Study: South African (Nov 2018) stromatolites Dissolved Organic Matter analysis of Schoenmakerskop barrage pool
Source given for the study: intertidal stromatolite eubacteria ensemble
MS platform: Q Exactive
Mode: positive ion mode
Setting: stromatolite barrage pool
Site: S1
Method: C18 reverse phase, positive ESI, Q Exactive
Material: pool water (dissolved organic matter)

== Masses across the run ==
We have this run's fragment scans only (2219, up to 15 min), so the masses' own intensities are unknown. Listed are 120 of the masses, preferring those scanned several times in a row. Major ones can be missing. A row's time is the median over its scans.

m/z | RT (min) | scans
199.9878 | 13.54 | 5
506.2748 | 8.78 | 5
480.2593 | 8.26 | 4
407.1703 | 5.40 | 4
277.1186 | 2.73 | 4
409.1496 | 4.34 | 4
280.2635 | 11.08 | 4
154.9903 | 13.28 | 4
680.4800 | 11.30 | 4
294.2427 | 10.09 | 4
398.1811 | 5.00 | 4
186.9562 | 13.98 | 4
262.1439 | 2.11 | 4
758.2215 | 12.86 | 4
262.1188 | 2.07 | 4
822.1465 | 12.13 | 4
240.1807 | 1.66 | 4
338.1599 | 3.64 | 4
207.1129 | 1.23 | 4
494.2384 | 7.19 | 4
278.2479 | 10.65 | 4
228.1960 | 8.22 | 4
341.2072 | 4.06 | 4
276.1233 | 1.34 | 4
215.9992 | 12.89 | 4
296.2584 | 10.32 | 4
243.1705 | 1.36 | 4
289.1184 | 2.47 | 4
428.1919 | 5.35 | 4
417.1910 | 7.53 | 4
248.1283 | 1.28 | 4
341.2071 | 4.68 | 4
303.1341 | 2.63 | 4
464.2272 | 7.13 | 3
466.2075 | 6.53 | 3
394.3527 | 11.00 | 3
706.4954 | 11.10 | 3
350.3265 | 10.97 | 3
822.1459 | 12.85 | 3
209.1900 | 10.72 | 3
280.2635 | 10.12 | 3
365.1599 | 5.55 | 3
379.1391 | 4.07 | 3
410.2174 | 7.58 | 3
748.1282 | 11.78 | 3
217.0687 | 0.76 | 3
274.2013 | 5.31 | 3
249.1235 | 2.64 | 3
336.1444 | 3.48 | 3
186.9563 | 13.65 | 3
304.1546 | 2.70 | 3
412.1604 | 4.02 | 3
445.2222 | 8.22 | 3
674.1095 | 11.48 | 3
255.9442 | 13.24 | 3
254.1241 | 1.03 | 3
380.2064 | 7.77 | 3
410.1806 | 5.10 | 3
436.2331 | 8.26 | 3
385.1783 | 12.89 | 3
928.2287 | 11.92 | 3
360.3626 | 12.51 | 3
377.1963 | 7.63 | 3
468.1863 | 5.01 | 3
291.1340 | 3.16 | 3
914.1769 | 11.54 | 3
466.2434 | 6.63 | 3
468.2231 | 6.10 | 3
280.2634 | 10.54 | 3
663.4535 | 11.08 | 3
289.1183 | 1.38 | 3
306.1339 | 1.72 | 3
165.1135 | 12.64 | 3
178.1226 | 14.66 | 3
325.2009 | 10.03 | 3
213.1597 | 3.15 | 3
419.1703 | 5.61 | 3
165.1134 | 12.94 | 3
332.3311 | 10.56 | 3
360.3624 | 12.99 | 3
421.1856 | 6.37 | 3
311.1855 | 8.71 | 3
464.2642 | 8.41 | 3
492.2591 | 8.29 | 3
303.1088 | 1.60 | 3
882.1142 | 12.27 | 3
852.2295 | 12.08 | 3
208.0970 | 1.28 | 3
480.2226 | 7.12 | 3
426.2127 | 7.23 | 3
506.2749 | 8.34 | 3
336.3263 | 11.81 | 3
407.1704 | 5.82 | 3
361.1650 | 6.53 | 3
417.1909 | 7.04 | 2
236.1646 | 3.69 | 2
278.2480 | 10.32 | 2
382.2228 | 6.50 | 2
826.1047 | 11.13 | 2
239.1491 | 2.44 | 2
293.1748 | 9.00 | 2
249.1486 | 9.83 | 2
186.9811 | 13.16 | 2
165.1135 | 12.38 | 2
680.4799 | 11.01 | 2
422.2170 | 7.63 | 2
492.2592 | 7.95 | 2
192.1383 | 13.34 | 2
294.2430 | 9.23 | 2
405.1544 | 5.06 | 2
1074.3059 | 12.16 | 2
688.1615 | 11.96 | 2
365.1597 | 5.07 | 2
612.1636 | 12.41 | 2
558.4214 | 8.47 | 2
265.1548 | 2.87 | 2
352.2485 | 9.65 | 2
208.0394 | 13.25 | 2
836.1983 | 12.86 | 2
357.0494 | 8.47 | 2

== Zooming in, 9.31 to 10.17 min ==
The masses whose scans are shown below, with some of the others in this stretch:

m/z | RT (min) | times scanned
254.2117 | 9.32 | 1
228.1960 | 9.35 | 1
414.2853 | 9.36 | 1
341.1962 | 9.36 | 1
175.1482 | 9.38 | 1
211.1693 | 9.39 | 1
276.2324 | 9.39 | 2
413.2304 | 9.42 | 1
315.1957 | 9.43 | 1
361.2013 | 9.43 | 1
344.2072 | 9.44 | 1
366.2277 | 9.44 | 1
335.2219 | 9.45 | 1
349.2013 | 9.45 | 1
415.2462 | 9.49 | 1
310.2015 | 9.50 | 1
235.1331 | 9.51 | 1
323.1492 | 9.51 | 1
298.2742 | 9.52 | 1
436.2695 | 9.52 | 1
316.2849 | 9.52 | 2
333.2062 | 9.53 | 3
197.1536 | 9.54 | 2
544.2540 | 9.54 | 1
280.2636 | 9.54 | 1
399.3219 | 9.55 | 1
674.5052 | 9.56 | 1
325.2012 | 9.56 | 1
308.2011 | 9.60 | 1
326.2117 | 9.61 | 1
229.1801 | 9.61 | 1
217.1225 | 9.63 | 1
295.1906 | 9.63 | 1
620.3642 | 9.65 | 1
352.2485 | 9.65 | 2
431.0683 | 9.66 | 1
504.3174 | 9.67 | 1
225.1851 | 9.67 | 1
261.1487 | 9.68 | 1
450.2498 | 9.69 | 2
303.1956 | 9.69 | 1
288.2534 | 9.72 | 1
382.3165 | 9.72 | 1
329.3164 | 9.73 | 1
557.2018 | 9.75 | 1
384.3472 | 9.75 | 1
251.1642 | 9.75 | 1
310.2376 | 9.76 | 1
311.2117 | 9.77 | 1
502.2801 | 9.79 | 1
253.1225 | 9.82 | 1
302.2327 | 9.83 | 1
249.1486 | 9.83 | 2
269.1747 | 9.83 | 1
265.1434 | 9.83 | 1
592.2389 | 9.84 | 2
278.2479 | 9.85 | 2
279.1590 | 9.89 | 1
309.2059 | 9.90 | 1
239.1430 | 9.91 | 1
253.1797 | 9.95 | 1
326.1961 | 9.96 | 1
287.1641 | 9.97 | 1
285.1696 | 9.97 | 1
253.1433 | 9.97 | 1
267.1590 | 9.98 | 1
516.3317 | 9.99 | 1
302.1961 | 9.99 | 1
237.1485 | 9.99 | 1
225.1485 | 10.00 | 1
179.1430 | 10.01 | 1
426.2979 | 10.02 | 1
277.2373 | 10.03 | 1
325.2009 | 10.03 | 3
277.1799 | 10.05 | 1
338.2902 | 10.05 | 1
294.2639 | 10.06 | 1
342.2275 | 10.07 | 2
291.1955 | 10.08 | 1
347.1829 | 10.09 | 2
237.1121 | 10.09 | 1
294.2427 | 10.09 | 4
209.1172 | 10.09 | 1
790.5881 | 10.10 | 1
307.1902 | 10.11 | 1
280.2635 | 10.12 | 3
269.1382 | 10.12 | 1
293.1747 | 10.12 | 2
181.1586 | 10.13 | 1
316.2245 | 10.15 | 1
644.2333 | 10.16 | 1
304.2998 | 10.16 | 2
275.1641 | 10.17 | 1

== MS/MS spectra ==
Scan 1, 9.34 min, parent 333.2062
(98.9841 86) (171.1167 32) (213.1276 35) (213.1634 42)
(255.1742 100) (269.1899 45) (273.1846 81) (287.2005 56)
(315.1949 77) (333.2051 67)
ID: The ion is C20H29O4+. Confidence 1.00.
Annotated peaks: 171.1167 C13H15+ | 213.1276 C15H17O+ | 213.1634 C16H21+ | 255.1742 C18H23O+ (loss of C2H6O3) | 269.1899 C19H25O+ (loss of CH2O2 + H2O) | 273.1846 C18H25O2+ (loss of C2H4O2) | 287.2005 C19H27O2+ (loss of CH2O2) | 315.1949 C20H27O3+ (loss of H2O) | 333.2051 C20H29O4+ precursor

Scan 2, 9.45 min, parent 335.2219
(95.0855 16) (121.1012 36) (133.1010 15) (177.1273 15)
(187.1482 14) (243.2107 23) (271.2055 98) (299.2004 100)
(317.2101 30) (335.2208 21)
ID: Likely formula C20H30O4 ([M+H]+, ion C20H31O4+). Confidence 0.76.
Annotated peaks: 95.0855 C7H11+ | 121.1012 C9H13+ | 133.1010 C10H13+ | 177.1273 C12H17O+ | 187.1482 C14H19+ | 243.2107 C18H27+ (loss of C2H4O4) | 271.2055 C19H27O+ (loss of CH2O2 + H2O) | 299.2004 C20H27O2+ (loss of 2 H2O) | 317.2101 C20H29O3+ (loss of H2O) | 335.2208 C20H31O4+ precursor

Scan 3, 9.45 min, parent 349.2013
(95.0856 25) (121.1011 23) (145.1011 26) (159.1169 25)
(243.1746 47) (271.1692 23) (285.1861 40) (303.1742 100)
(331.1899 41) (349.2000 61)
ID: Likely formula C20H28O5 ([M+H]+, ion C20H29O5+). Confidence 0.87.
Annotated peaks: 95.0856 C7H11+ | 121.1011 C9H13+ | 145.1011 C11H13+ | 159.1169 C12H15+ | 243.1746 C17H23O+ | 271.1692 C18H23O2+ (loss of C2H6O3) | 331.1899 C20H27O4+ (loss of H2O) | 349.2000 C20H29O5+ precursor

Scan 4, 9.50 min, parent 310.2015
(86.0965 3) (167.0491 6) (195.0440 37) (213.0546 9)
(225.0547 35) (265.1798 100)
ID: Tentative composition C17H28NO4+. Confidence 0.79.
Annotated peaks: 167.0491 C12H7O+ | 265.1798 C16H25O3+ (loss of CH3NO)

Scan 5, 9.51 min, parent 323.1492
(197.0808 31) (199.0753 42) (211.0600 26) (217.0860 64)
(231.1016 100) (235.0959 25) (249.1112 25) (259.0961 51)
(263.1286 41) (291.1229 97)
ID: [M+H]+ of C17H22O6; a weak lead is COC(=O)CCC(C)=CCC1=C(C)C(=O)C(OC)=C(OC)C1=O or something close to it. Confidence 0.51.
Annotated peaks: 197.0808 C10H13O4+ | 211.0600 C10H11O5+ | 217.0860 C13H13O3+ | 231.1016 C14H15O3+ (loss of C3H8O3) | 235.0959 C13H15O4+ (loss of C4H8O2) | 249.1112 C14H17O4+ (loss of C3H6O2) | 259.0961 C15H15O4+ | 263.1286 C15H19O4+ (loss of C2H4O2) | 291.1229 C16H19O5+ (loss of CH4O)
Structure candidates for C17H22O6 [M+H]+, most likely first: COC(=O)CCC(C)=CCC1=C(C)C(=O)C(OC)=C(OC)C1=O (35%) | COC(=O)C1CCC(C2=C(C)C(=O)C(OC)=C(OC)C2=O)CC1 (3%) | not listed (62%)

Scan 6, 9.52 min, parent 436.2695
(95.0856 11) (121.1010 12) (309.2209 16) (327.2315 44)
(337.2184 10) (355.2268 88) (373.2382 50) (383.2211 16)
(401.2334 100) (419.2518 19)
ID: The ion is C24H38NO6+. Confidence 1.00.
Annotated peaks: 95.0856 C7H11+ | 121.1010 C9H13+ | 309.2209 C22H29O+ | 327.2315 C22H31O2+ | 355.2268 C23H31O3+ | 373.2382 C23H33O4+ (loss of CH5NO2) | 383.2211 C24H31O4+ (loss of 2 H2O + NH3)

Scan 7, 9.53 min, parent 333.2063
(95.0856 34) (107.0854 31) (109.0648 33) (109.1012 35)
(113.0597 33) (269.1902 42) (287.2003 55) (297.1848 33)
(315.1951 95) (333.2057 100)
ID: Likely formula C20H28O4 ([M+H]+, ion C20H29O4+). Confidence 0.90.
Annotated peaks: 95.0856 C7H11+ | 107.0854 C8H11+ | 109.0648 C7H9O+ | 109.1012 C8H13+ | 113.0597 C6H9O2+ | 269.1902 C19H25O+ (loss of CH2O2 + H2O) | 287.2003 C19H27O2+ (loss of CH2O2) | 297.1848 C20H25O2+ (loss of 2 H2O) | 315.1951 C20H27O3+ (loss of H2O) | 333.2057 C20H29O4+ precursor

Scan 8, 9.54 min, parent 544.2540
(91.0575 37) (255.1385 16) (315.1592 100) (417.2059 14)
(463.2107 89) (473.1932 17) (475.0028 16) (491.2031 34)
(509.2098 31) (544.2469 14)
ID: Unassigned.

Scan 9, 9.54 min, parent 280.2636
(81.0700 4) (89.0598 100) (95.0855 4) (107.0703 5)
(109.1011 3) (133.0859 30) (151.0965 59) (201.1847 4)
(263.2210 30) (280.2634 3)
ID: The ion is C18H34NO+. Another ion of the same compound would help confirm this. Some main peaks are unassigned, so the spectrum may be mixed.

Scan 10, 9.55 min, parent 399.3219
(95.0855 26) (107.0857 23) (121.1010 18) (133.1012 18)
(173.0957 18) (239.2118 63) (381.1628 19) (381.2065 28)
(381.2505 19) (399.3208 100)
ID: Tentative composition C22H43N2O4+. This spectrum alone may not be enough to confirm it. Confidence 0.61.
Annotated peaks: 95.0855 C7H11+ | 107.0857 C8H11+ | 121.1010 C9H13+ | 133.1012 C10H13+ | 173.0957 C12H13O+ | 239.2118 C14H27N2O+ | 399.3208 C22H43N2O4+ precursor

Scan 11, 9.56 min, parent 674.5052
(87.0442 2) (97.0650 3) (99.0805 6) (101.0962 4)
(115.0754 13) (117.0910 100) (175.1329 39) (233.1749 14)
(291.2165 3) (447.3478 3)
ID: Likely PPG (11), CC(O)COC(C)COC(C)COC(C)COC(C)COC(C)COC(C)COC(C)COC(C)COC(C)COC(C)CO (C33H68O12, [M+NH4]+). Confidence 0.71.
Annotated peaks: 99.0805 C6H11O+ | 115.0754 C6H11O2+ | 117.0910 C6H13O2+ | 175.1329 C9H19O3+ | 233.1749 C12H25O4+
Structure candidates for C33H68O12 [M+NH4]+, most likely first: PPG (11), CC(O)COC(C)COC(C)COC(C)COC(C)COC(C)COC(C)COC(C)COC(C)COC(C)COC(C)CO (71%) | not listed (29%)

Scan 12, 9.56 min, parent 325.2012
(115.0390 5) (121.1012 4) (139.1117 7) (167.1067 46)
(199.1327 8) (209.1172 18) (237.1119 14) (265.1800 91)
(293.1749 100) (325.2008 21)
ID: The ion is C18H29O5+. Confidence 1.00.
Annotated peaks: 115.0390 C5H7O3+ | 139.1117 C9H15O+ | 167.1067 C10H15O2+ | 199.1327 C11H19O3+ | 209.1172 C12H17O3+ | 237.1119 C13H17O4+ (loss of C5H12O) | 265.1800 C16H25O3+ (loss of C2H4O2) | 293.1749 C17H25O4+ (loss of CH4O) | 325.2008 C18H29O5+ precursor

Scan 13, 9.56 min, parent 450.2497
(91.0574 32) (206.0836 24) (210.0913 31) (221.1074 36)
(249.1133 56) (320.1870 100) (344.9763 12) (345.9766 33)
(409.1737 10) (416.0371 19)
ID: Tentative composition C25H32N5O3+. Confidence 0.71.
Annotated peaks: 206.0836 C14H10N2+• | 210.0913 C14H12NO+ | 221.1074 C15H13N2+ | 249.1133 C15H13N4+ | 320.1870 C19H22N5+

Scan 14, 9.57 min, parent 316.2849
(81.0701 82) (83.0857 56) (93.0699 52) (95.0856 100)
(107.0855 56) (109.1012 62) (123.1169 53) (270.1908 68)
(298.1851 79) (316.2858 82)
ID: The ion is C18H38NO3+. Confidence 1.00.
Annotated peaks: 81.0701 C6H9+ | 83.0857 C6H11+ | 93.0699 C7H9+ | 95.0856 C7H11+ | 107.0855 C8H11+ | 109.1012 C8H13+ | 123.1169 C9H15+ | 316.2858 C18H38NO3+ precursor

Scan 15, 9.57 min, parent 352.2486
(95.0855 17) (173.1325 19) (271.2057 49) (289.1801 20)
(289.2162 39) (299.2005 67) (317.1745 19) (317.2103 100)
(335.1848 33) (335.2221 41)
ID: Likely formula C20H30O4 ([M+NH4]+, ion C20H34NO4+). Confidence 0.97.
Annotated peaks: 95.0855 C7H11+ | 173.1325 C13H17+ | 271.2057 C19H27O+ | 289.1801 C18H25O3+ | 289.2162 C19H29O2+ (loss of CH5NO2) | 299.2005 C20H27O2+ (loss of 2 H2O + NH3) | 317.2103 C20H29O3+ (loss of H2O + NH3) | 335.2221 C20H31O4+ (loss of NH3)

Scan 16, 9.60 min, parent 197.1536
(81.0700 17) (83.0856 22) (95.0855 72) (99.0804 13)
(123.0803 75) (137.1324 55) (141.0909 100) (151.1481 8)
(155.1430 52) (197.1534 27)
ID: The ion is C12H21O2+. Confidence 1.00.
Annotated peaks: 81.0700 C6H9+ | 83.0856 C6H11+ | 95.0855 C7H11+ | 99.0804 C6H11O+ (loss of C6H10O) | 123.0803 C8H11O+ (loss of C4H10O) | 137.1324 C10H17+ (loss of C2H4O2) | 141.0909 C8H13O2+ (loss of C4H8) | 151.1481 C11H19+ (loss of CH2O2) | 155.1430 C10H19O+ (loss of C2H2O) | 197.1534 C12H21O2+ precursor

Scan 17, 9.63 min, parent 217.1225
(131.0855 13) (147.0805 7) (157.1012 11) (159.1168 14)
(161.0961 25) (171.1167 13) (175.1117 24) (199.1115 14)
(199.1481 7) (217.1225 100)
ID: The ion is C14H17O2+. Confidence 1.00.
Annotated peaks: 131.0855 C10H11+ (loss of C4H6O2) | 147.0805 C10H11O+ (loss of C4H6O) | 157.1012 C12H13+ (loss of C2H4O2) | 159.1168 C12H15+ (loss of C2H2O2) | 161.0961 C11H13O+ (loss of C3H4O) | 171.1167 C13H15+ (loss of CH2O2) | 175.1117 C12H15O+ (loss of C2H2O) | 199.1115 C14H15O+ (loss of H2O) | 217.1225 C14H17O2+ precursor

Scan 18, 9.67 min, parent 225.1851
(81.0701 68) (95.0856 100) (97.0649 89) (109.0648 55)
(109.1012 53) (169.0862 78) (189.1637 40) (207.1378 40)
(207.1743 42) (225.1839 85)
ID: The ion is C14H25O2+. Confidence 0.97.
Annotated peaks: 81.0701 C6H9+ | 95.0856 C7H11+ | 97.0649 C6H9O+ | 109.0648 C7H9O+ | 109.1012 C8H13+ | 189.1637 C14H21+ (loss of 2 H2O) | 207.1743 C14H23O+ (loss of H2O) | 225.1839 C14H25O2+ precursor

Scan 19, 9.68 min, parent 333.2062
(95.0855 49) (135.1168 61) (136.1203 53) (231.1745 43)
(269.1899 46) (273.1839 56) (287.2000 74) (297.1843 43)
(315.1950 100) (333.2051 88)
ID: The ion is C20H29O4+. Confidence 1.00.
Annotated peaks: 95.0855 C7H11+ | 135.1168 C10H15+ | 231.1745 C16H23O+ | 269.1899 C19H25O+ (loss of CH2O2 + H2O) | 273.1839 C18H25O2+ (loss of C2H4O2) | 287.2000 C19H27O2+ (loss of CH2O2) | 297.1843 C20H25O2+ (loss of 2 H2O) | 315.1950 C20H27O3+ (loss of H2O) | 333.2051 C20H29O4+ precursor

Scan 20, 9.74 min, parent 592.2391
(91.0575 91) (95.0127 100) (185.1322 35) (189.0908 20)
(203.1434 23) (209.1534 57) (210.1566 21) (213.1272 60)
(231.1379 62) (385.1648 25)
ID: Likely formula C29H34O12 ([M+NH4]+, ion C29H38NO12+). Confidence 0.98. Class: Prenol lipids.
Annotated peaks: 95.0127 C5H3O2+ | 185.1322 C14H17+ | 189.0908 C12H13O2+ | 203.1434 C14H19O+ | 209.1534 C13H21O2+ | 213.1272 C15H17O+ | 231.1379 C15H19O2+ | 385.1648 C22H25O6+

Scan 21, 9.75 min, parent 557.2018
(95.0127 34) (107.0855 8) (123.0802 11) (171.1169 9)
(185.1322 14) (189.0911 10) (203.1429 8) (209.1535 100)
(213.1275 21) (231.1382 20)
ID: Tentative composition C29H33O11+. Confidence 0.79.
Annotated peaks: 95.0127 C5H3O2+ | 107.0855 C8H11+ | 123.0802 C8H11O+ | 171.1169 C13H15+ | 185.1322 C14H17+ | 189.0911 C12H13O2+ | 203.1429 C14H19O+ | 209.1535 C13H21O2+ | 213.1275 C15H17O+ | 231.1382 C15H19O2+

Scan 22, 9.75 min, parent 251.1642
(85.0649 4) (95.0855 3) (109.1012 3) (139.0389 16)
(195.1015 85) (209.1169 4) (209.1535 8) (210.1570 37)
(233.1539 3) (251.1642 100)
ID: Likely formula C15H22O3 ([M+H]+, ion C15H23O3+). Confidence 0.94.
Annotated peaks: 85.0649 C5H9O+ | 139.0389 C7H7O3+ | 195.1015 C11H15O3+ (loss of C4H8) | 209.1169 C12H17O3+ (loss of C3H6) | 209.1535 C13H21O2+ (loss of C2H2O) | 233.1539 C15H21O2+ (loss of H2O) | 251.1642 C15H23O3+ precursor

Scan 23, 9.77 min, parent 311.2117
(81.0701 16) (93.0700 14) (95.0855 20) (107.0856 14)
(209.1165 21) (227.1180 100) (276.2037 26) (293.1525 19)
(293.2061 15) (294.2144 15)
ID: The ion is C20H27N2O+. Confidence 0.95. Class: Organonitrogen compounds. A better scan would help confirm this.
Annotated peaks: 81.0701 C6H9+ | 93.0700 C7H9+ | 95.0855 C7H11+ | 107.0856 C8H11+ | 227.1180 C14H15N2O+ (loss of C6H12)

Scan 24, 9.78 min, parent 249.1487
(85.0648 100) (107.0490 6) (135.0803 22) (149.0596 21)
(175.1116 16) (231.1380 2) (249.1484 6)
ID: The ion is C15H21O3+. Confidence 1.00.
Annotated peaks: 85.0648 C5H9O+ | 107.0490 C7H7O+ | 135.0803 C9H11O+ | 149.0596 C9H9O2+ | 175.1116 C12H15O+ (loss of C3H6O2) | 249.1484 C15H21O3+ precursor

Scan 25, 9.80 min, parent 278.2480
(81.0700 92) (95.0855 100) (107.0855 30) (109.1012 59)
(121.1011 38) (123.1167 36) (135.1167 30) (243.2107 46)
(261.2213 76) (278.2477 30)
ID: The ion is C18H32NO+. Confidence 0.96.
Annotated peaks: 81.0700 C6H9+ | 95.0855 C7H11+ | 107.0855 C8H11+ | 109.1012 C8H13+ | 121.1011 C9H13+ | 123.1167 C9H15+ | 135.1167 C10H15+ | 243.2107 C18H27+ (loss of H2O + NH3) | 261.2213 C18H29O+ (loss of NH3) | 278.2477 C18H32NO+ precursor

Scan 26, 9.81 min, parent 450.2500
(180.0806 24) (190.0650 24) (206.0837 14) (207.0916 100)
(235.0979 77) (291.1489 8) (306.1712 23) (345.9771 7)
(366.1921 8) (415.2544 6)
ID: Tentatively CCCCC(=O)N(Cc1ccc(-c2ccccc2-c2nn[nH]n2)cc1)C(C(=O)OC)C(C)C (C25H31N5O3, [M+H]+). Confidence 0.57.
Annotated peaks: 180.0806 C13H10N+ | 190.0650 C14H8N+ | 206.0837 C14H10N2+• | 207.0916 C14H11N2+ | 235.0979 C14H11N4+ | 291.1489 C19H19N2O+ | 306.1712 C18H20N5+ | 366.1921 C20H24N5O2+ (loss of C5H8O)
Structure candidates for C25H31N5O3 [M+H]+, most likely first: CCCCC(=O)N(Cc1ccc(-c2ccccc2-c2nn[nH]n2)cc1)C(C(=O)OC)C(C)C (57%) | CCCCC(=O)N(Cc1ccc(-c2ccccc2-c2nn[nH]n2)cc1)C(CCC)C(=O)OC (4%) | not listed (39%)

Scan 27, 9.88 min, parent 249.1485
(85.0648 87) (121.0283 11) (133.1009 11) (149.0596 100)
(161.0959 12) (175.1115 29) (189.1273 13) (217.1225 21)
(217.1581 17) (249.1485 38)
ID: The ion is C15H21O3+. Confidence 1.00.
Annotated peaks: 85.0648 C5H9O+ | 121.0283 C7H5O2+ | 133.1009 C10H13+ | 149.0596 C9H9O2+ | 161.0959 C11H13O+ (loss of C4H8O2) | 175.1115 C12H15O+ (loss of C3H6O2) | 189.1273 C13H17O+ (loss of C2H4O2) | 217.1225 C14H17O2+ (loss of CH4O) | 249.1485 C15H21O3+ precursor

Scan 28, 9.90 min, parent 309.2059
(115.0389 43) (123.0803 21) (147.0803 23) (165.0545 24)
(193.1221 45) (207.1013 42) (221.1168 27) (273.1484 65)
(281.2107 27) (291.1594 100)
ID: Tentative composition C18H29O4+. Confidence 0.83.
Annotated peaks: 115.0389 C5H7O3+ | 123.0803 C8H11O+ | 147.0803 C10H11O+ | 165.0545 C9H9O3+ | 193.1221 C12H17O2+ | 207.1013 C12H15O3+ | 221.1168 C13H17O3+ (loss of C5H12O) | 281.2107 C17H29O3+ (loss of CO)

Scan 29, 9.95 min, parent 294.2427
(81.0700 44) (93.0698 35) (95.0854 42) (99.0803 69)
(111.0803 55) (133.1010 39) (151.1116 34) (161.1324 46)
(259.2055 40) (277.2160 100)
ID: The ion is C18H32NO2+. Confidence 1.00.
Annotated peaks: 81.0700 C6H9+ | 93.0698 C7H9+ | 95.0854 C7H11+ | 99.0803 C6H11O+ | 111.0803 C7H11O+ | 133.1010 C10H13+ | 151.1116 C10H15O+ | 161.1324 C12H17+ | 259.2055 C18H27O+ (loss of H2O + NH3) | 277.2160 C18H29O2+ (loss of NH3)

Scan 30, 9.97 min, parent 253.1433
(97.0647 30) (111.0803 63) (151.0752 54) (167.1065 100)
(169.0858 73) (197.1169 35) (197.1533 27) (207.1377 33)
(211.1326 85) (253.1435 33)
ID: The ion is C14H21O4+. Confidence 1.00.
Annotated peaks: 97.0647 C6H9O+ | 111.0803 C7H11O+ | 151.0752 C9H11O2+ | 167.1065 C10H15O2+ (loss of C4H6O2) | 169.0858 C9H13O3+ (loss of C5H8O) | 197.1169 C11H17O3+ (loss of C3H4O) | 197.1533 C12H21O2+ (loss of C2O2) | 207.1377 C13H19O2+ (loss of CH2O2) | 211.1326 C12H19O3+ (loss of C2H2O) | 253.1435 C14H21O4+ precursor

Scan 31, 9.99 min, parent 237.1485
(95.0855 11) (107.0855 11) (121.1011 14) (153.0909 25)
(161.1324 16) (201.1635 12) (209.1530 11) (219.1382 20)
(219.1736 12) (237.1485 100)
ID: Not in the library, but it fragments like 6-Oxocativic acid (CC1=CC(=O)C2C(C)(C)CCCC2(C)C1CCC(C)CC(=O)O) offset by -84.0939 = -C6H12. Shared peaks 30, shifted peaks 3. That gives C14H20O3 ([M+H]+). Treat the relationship as a lead only.
Annotated peaks: 95.0855 C7H11+ | 107.0855 C8H11+ | 121.1011 C9H13+ | 161.1324 C12H17+ (loss of C2H4O3) | 219.1382 C14H19O2+ (loss of H2O) | 237.1485 C14H21O3+ precursor

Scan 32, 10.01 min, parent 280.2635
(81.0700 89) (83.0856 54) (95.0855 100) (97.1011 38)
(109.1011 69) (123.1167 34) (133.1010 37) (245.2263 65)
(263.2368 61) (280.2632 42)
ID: The ion is C18H34NO+. Confidence 0.99. Class: Fatty Acyls.
Annotated peaks: 81.0700 C6H9+ | 83.0856 C6H11+ | 95.0855 C7H11+ | 97.1011 C7H13+ | 109.1011 C8H13+ | 123.1167 C9H15+ | 133.1010 C10H13+ | 245.2263 C18H29+ (loss of H2O + NH3) | 263.2368 C18H31O+ (loss of NH3) | 280.2632 C18H34NO+ precursor

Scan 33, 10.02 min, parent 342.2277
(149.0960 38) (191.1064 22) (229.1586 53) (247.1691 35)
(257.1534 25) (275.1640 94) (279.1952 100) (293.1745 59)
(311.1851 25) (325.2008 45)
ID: Likely formula C18H28O5 ([M+NH4]+, ion C18H32NO5+). Confidence 0.99.
Annotated peaks: 149.0960 C10H13O+ | 229.1586 C16H21O+ | 247.1691 C16H23O2+ | 257.1534 C17H21O2+ | 275.1640 C17H23O3+ | 279.1952 C17H27O3+ (loss of CH5NO2) | 293.1745 C17H25O4+ | 311.1851 C17H27O5+ (loss of CH5N) | 325.2008 C18H29O5+ (loss of NH3)

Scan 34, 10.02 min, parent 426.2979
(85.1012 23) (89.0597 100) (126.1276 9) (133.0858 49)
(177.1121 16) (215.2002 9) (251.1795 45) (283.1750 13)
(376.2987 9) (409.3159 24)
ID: Tentative composition C20H45NO6P+. Confidence 0.89. Class: Glycerophospholipids.
Annotated peaks: 85.1012 C6H13+ | 89.0597 C4H9O2+ | 126.1276 C8H16N+ | 133.0858 C6H13O3+ | 215.2002 C13H27O2+

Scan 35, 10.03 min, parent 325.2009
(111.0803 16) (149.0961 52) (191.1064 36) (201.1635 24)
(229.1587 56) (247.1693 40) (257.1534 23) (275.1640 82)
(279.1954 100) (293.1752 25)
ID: Appears at about the same time as scan 33, and together they fit one molecule, C18H28O5, as [M+NH4]+ there and [M+H]+ here. So this ion is probably C18H29O5+.
Annotated peaks: 111.0803 C7H11O+ | 149.0961 C10H13O+ | 191.1064 C12H15O2+ | 201.1635 C15H21+ | 229.1587 C16H21O+ | 247.1693 C16H23O2+ (loss of C2H6O3) | 257.1534 C17H21O2+ | 275.1640 C17H23O3+ | 279.1954 C17H27O3+ (loss of CH2O2) | 293.1752 C17H25O4+ (loss of CH4O)

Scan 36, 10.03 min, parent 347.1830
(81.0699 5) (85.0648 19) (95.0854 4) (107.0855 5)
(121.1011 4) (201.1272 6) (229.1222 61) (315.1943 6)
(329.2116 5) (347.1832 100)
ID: The ion is C18H28NaO5+. Another ion of the same compound would help confirm this. Confidence 0.94.
Annotated peaks: 81.0699 C6H9+ | 85.0648 C5H9O+ | 95.0854 C7H11+ | 107.0855 C8H11+ | 121.1011 C9H13+ | 201.1272 C14H17O+ | 229.1222 C15H17O2+ | 347.1832 C18H28NaO5+ precursor

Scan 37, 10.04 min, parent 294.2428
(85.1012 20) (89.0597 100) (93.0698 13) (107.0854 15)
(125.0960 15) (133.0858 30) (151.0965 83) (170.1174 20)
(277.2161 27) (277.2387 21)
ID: The ion is C18H32NO2+. Confidence 0.91.
Annotated peaks: 85.1012 C6H13+ | 93.0698 C7H9+ | 107.0854 C8H11+ | 125.0960 C8H13O+ | 170.1174 C9H16NO2+ | 277.2161 C18H29O2+ (loss of NH3)

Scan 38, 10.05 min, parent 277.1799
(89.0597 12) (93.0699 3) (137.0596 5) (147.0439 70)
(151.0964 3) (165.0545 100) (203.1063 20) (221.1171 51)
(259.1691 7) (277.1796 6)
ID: The ion is C17H25O3+. Confidence 1.00.
Annotated peaks: 137.0596 C8H9O2+ | 147.0439 C9H7O2+ | 165.0545 C9H9O3+ | 203.1063 C13H15O2+ (loss of C4H10O) | 221.1171 C13H17O3+ (loss of C4H8) | 259.1691 C17H23O2+ (loss of H2O) | 277.1796 C17H25O3+ precursor

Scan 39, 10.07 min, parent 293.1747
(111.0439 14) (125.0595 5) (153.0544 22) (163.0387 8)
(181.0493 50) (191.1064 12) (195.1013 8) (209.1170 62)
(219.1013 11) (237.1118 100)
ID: Likely formula C17H24O4 ([M+H]+, ion C17H25O4+). Confidence 0.84.
Annotated peaks: 111.0439 C6H7O2+ | 125.0595 C7H9O2+ | 153.0544 C8H9O3+ | 163.0387 C9H7O3+ | 181.0493 C9H9O4+ | 191.1064 C12H15O2+ | 195.1013 C11H15O3+ (loss of C6H10O) | 209.1170 C12H17O3+ (loss of C5H8O) | 219.1013 C13H15O3+ (loss of C4H10O) | 237.1118 C13H17O4+ (loss of C4H8)

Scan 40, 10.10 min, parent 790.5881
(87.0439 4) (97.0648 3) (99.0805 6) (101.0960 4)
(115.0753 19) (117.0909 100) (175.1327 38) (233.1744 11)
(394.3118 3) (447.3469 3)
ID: Likely CC(O)COC(C)COC(C)COC(C)COC(C)COC(C)COC(C)COC(C)COC(C)COC(C)COC(C)COC(C)COC(C)CO (C39H80O14, [M+NH4]+). Confidence 0.76. Class: Organooxygen compounds.
Annotated peaks: 99.0805 C6H11O+ | 115.0753 C6H11O2+ | 117.0909 C6H13O2+ | 175.1327 C9H19O3+ | 233.1744 C12H25O4+
Structure candidates for C39H80O14 [M+NH4]+, most likely first: CC(O)COC(C)COC(C)COC(C)COC(C)COC(C)COC(C)COC(C)COC(C)COC(C)COC(C)COC(C)COC(C)CO (76%) | not listed (24%)

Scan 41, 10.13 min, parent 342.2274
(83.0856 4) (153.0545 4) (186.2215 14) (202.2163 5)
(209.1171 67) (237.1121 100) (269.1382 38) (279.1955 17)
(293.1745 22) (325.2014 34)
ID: Likely formula C18H28O5 ([M+NH4]+, ion C18H32NO5+). Confidence 0.93.
Annotated peaks: 83.0856 C6H11+ | 153.0545 C8H9O3+ | 186.2215 C12H28N+ | 202.2163 C12H28NO+ | 209.1171 C12H17O3+ | 269.1382 C14H21O5+ (loss of C4H11N) | 279.1955 C17H27O3+ (loss of CH5NO2) | 293.1745 C17H25O4+ | 325.2014 C18H29O5+ (loss of NH3)

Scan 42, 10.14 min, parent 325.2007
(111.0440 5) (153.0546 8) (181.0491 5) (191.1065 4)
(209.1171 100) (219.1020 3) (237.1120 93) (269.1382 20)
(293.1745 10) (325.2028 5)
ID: Elutes with scan 33, and the two masses fit one molecule, C18H28O5, as [M+NH4]+ there and [M+H]+ here. The ion is then C18H29O5+.
Annotated peaks: 111.0440 C6H7O2+ | 153.0546 C8H9O3+ | 181.0491 C9H9O4+ | 191.1065 C12H15O2+ | 209.1171 C12H17O3+ | 237.1120 C13H17O4+ (loss of C5H12O) | 269.1382 C14H21O5+ (loss of C4H8) | 293.1745 C17H25O4+ (loss of CH4O) | 325.2028 C18H29O5+ precursor

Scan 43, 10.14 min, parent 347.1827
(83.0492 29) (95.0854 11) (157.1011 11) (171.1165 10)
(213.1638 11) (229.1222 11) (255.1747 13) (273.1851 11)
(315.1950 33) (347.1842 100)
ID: Tentative composition C18H28NaO5+. Confidence 0.65.
Annotated peaks: 83.0492 C5H7O+ | 95.0854 C7H11+ | 157.1011 C12H13+ | 171.1165 C13H15+ | 213.1638 C16H21+ | 229.1222 C15H17O2+ | 255.1747 C18H23O+ | 273.1851 C18H25O2+ | 347.1842 C18H28NaO5+ precursor

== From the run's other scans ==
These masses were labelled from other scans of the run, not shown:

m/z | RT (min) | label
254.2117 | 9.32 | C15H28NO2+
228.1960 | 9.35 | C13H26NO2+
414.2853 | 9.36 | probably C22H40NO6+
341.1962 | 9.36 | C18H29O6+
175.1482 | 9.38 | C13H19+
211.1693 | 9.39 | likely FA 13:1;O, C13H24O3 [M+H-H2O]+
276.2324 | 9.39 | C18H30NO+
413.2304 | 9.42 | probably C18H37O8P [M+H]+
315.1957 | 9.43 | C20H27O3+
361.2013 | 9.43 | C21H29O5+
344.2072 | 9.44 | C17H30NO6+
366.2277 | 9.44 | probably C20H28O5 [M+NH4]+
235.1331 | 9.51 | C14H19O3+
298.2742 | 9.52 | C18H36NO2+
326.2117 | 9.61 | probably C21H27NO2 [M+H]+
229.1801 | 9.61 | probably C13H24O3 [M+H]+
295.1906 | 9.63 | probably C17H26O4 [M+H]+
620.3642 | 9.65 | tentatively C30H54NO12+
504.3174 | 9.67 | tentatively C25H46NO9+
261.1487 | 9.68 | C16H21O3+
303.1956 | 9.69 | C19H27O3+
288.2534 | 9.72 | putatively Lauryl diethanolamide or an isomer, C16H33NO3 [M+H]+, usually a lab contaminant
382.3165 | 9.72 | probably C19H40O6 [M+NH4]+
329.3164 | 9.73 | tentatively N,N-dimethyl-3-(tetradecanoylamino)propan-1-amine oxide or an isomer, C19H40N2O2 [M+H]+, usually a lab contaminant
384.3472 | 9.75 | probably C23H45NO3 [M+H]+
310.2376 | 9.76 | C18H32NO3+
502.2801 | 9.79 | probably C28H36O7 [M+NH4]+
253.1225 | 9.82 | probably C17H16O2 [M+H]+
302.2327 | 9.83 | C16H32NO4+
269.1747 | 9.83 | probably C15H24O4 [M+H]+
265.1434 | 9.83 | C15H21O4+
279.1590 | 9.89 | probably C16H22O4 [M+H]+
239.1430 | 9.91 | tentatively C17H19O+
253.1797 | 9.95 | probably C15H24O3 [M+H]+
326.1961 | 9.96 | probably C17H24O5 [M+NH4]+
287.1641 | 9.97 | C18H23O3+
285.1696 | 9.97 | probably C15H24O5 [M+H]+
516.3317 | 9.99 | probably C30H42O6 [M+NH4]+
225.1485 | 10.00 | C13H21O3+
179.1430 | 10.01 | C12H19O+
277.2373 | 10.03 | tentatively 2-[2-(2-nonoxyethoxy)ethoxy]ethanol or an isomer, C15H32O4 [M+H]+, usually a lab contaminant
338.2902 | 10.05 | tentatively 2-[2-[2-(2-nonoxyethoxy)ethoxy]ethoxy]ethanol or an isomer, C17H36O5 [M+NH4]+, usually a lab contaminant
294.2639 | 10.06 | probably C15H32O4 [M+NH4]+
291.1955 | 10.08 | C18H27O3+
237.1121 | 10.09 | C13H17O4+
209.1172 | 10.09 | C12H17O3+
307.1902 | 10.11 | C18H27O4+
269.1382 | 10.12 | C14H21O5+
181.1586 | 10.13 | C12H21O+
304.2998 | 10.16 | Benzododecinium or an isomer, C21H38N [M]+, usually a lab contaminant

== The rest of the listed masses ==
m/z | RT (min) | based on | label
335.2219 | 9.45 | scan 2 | probably C20H30O4 [M+H]+
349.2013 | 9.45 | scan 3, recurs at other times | probably C20H28O5 [M+H]+ (perhaps background, or a peak's tail)
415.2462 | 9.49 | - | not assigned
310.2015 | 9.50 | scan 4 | tentatively C17H28NO4+
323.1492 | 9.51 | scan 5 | tentatively COC(=O)CCC(C)=CCC1=C(C)C(=O)C(OC)=C(OC)C1=O or an isomer, C17H22O6 [M+H]+
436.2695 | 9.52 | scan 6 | C24H38NO6+
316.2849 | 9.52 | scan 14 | C18H38NO3+
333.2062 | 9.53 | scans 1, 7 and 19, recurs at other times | probably C20H28O4 [M+H]+ (perhaps background, or a peak's tail)
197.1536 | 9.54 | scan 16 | C12H21O2+
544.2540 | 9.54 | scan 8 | not assigned
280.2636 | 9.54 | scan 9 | probably C18H34NO+ (the spectrum may be mixed)
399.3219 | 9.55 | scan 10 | tentatively C22H43N2O4+
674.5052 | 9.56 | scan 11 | likely PPG (11), C33H68O12 [M+NH4]+, usually a lab contaminant
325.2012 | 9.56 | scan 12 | C18H29O5+
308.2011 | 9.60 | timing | probably [M+H-H2O]+ of the molecule that gives 326.2117 (C21H27NO2)
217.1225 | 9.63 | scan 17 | C14H17O2+
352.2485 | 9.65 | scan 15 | probably C20H30O4 [M+NH4]+
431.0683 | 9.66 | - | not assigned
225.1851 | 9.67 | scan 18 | C14H25O2+
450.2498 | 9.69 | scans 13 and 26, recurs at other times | tentatively CCCCC(=O)N(Cc1ccc(-c2ccccc2-c2nn[nH]n2)cc1)C(C(=O)OC)C(C)C, C25H31N5O3 [M+H]+ (perhaps background, or a peak's tail)
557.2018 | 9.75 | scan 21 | tentatively C29H33O11+
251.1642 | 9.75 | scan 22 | probably C15H22O3 [M+H]+
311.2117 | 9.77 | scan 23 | probably C20H27N2O+
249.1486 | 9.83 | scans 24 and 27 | C15H21O3+
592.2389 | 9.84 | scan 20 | probably C29H34O12 [M+NH4]+
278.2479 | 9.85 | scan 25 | C18H32NO+
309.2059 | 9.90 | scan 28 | tentatively C18H29O4+
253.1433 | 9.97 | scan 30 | C14H21O4+
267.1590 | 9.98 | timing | probably [M+H-H2O]+ of the molecule that gives 285.1696 (C15H24O5)
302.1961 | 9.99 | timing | probably [M+NH4]+ of the molecule that gives 285.1696 (C15H24O5)
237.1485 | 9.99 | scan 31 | probably C14H20O3 [M+H]+
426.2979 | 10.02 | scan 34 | tentatively C20H45NO6P+
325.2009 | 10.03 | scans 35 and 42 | probably C18H28O5 [M+H]+
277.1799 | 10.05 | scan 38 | C17H25O3+
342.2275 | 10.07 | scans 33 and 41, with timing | probably [M+NH4]+ of the molecule that gives 325.2009 (C18H28O5)
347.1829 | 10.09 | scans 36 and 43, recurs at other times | probably C18H28NaO5+ (perhaps background, or a peak's tail)
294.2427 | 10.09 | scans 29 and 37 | C18H32NO2+
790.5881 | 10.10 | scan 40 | likely CC(O)COC(C)COC(C)COC(C)COC(C)COC(C)COC(C)COC(C)COC(C)COC(C)COC(C)COC(C)COC(C)CO, C39H80O14 [M+NH4]+, usually a lab contaminant
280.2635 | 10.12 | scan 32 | C18H34NO+
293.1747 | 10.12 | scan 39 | probably C17H24O4 [M+H]+
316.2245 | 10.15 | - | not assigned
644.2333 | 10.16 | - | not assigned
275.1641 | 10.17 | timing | probably [M+H-H2O]+ of the molecule that gives 293.1747 (C17H24O4)

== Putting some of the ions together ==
- At 9.61 min, 2 masses probably come from one molecule, C21H27NO2: 326.2117 [M+H]+ and 308.2011 [M+H-H2O]+.
- At 9.97 min, 3 masses probably come from one molecule, C15H24O5: 285.1696 [M+H]+, 302.1961 [M+NH4]+ and 267.1590 [M+H-H2O]+.
- At 10.03 min, 2 masses probably come from one molecule, C18H28O5: 325.2009 [M+H]+ and 342.2275 [M+NH4]+.
- At 10.12 min, 2 masses probably come from one molecule, C17H24O4: 293.1747 [M+H]+ and 275.1641 [M+H-H2O]+.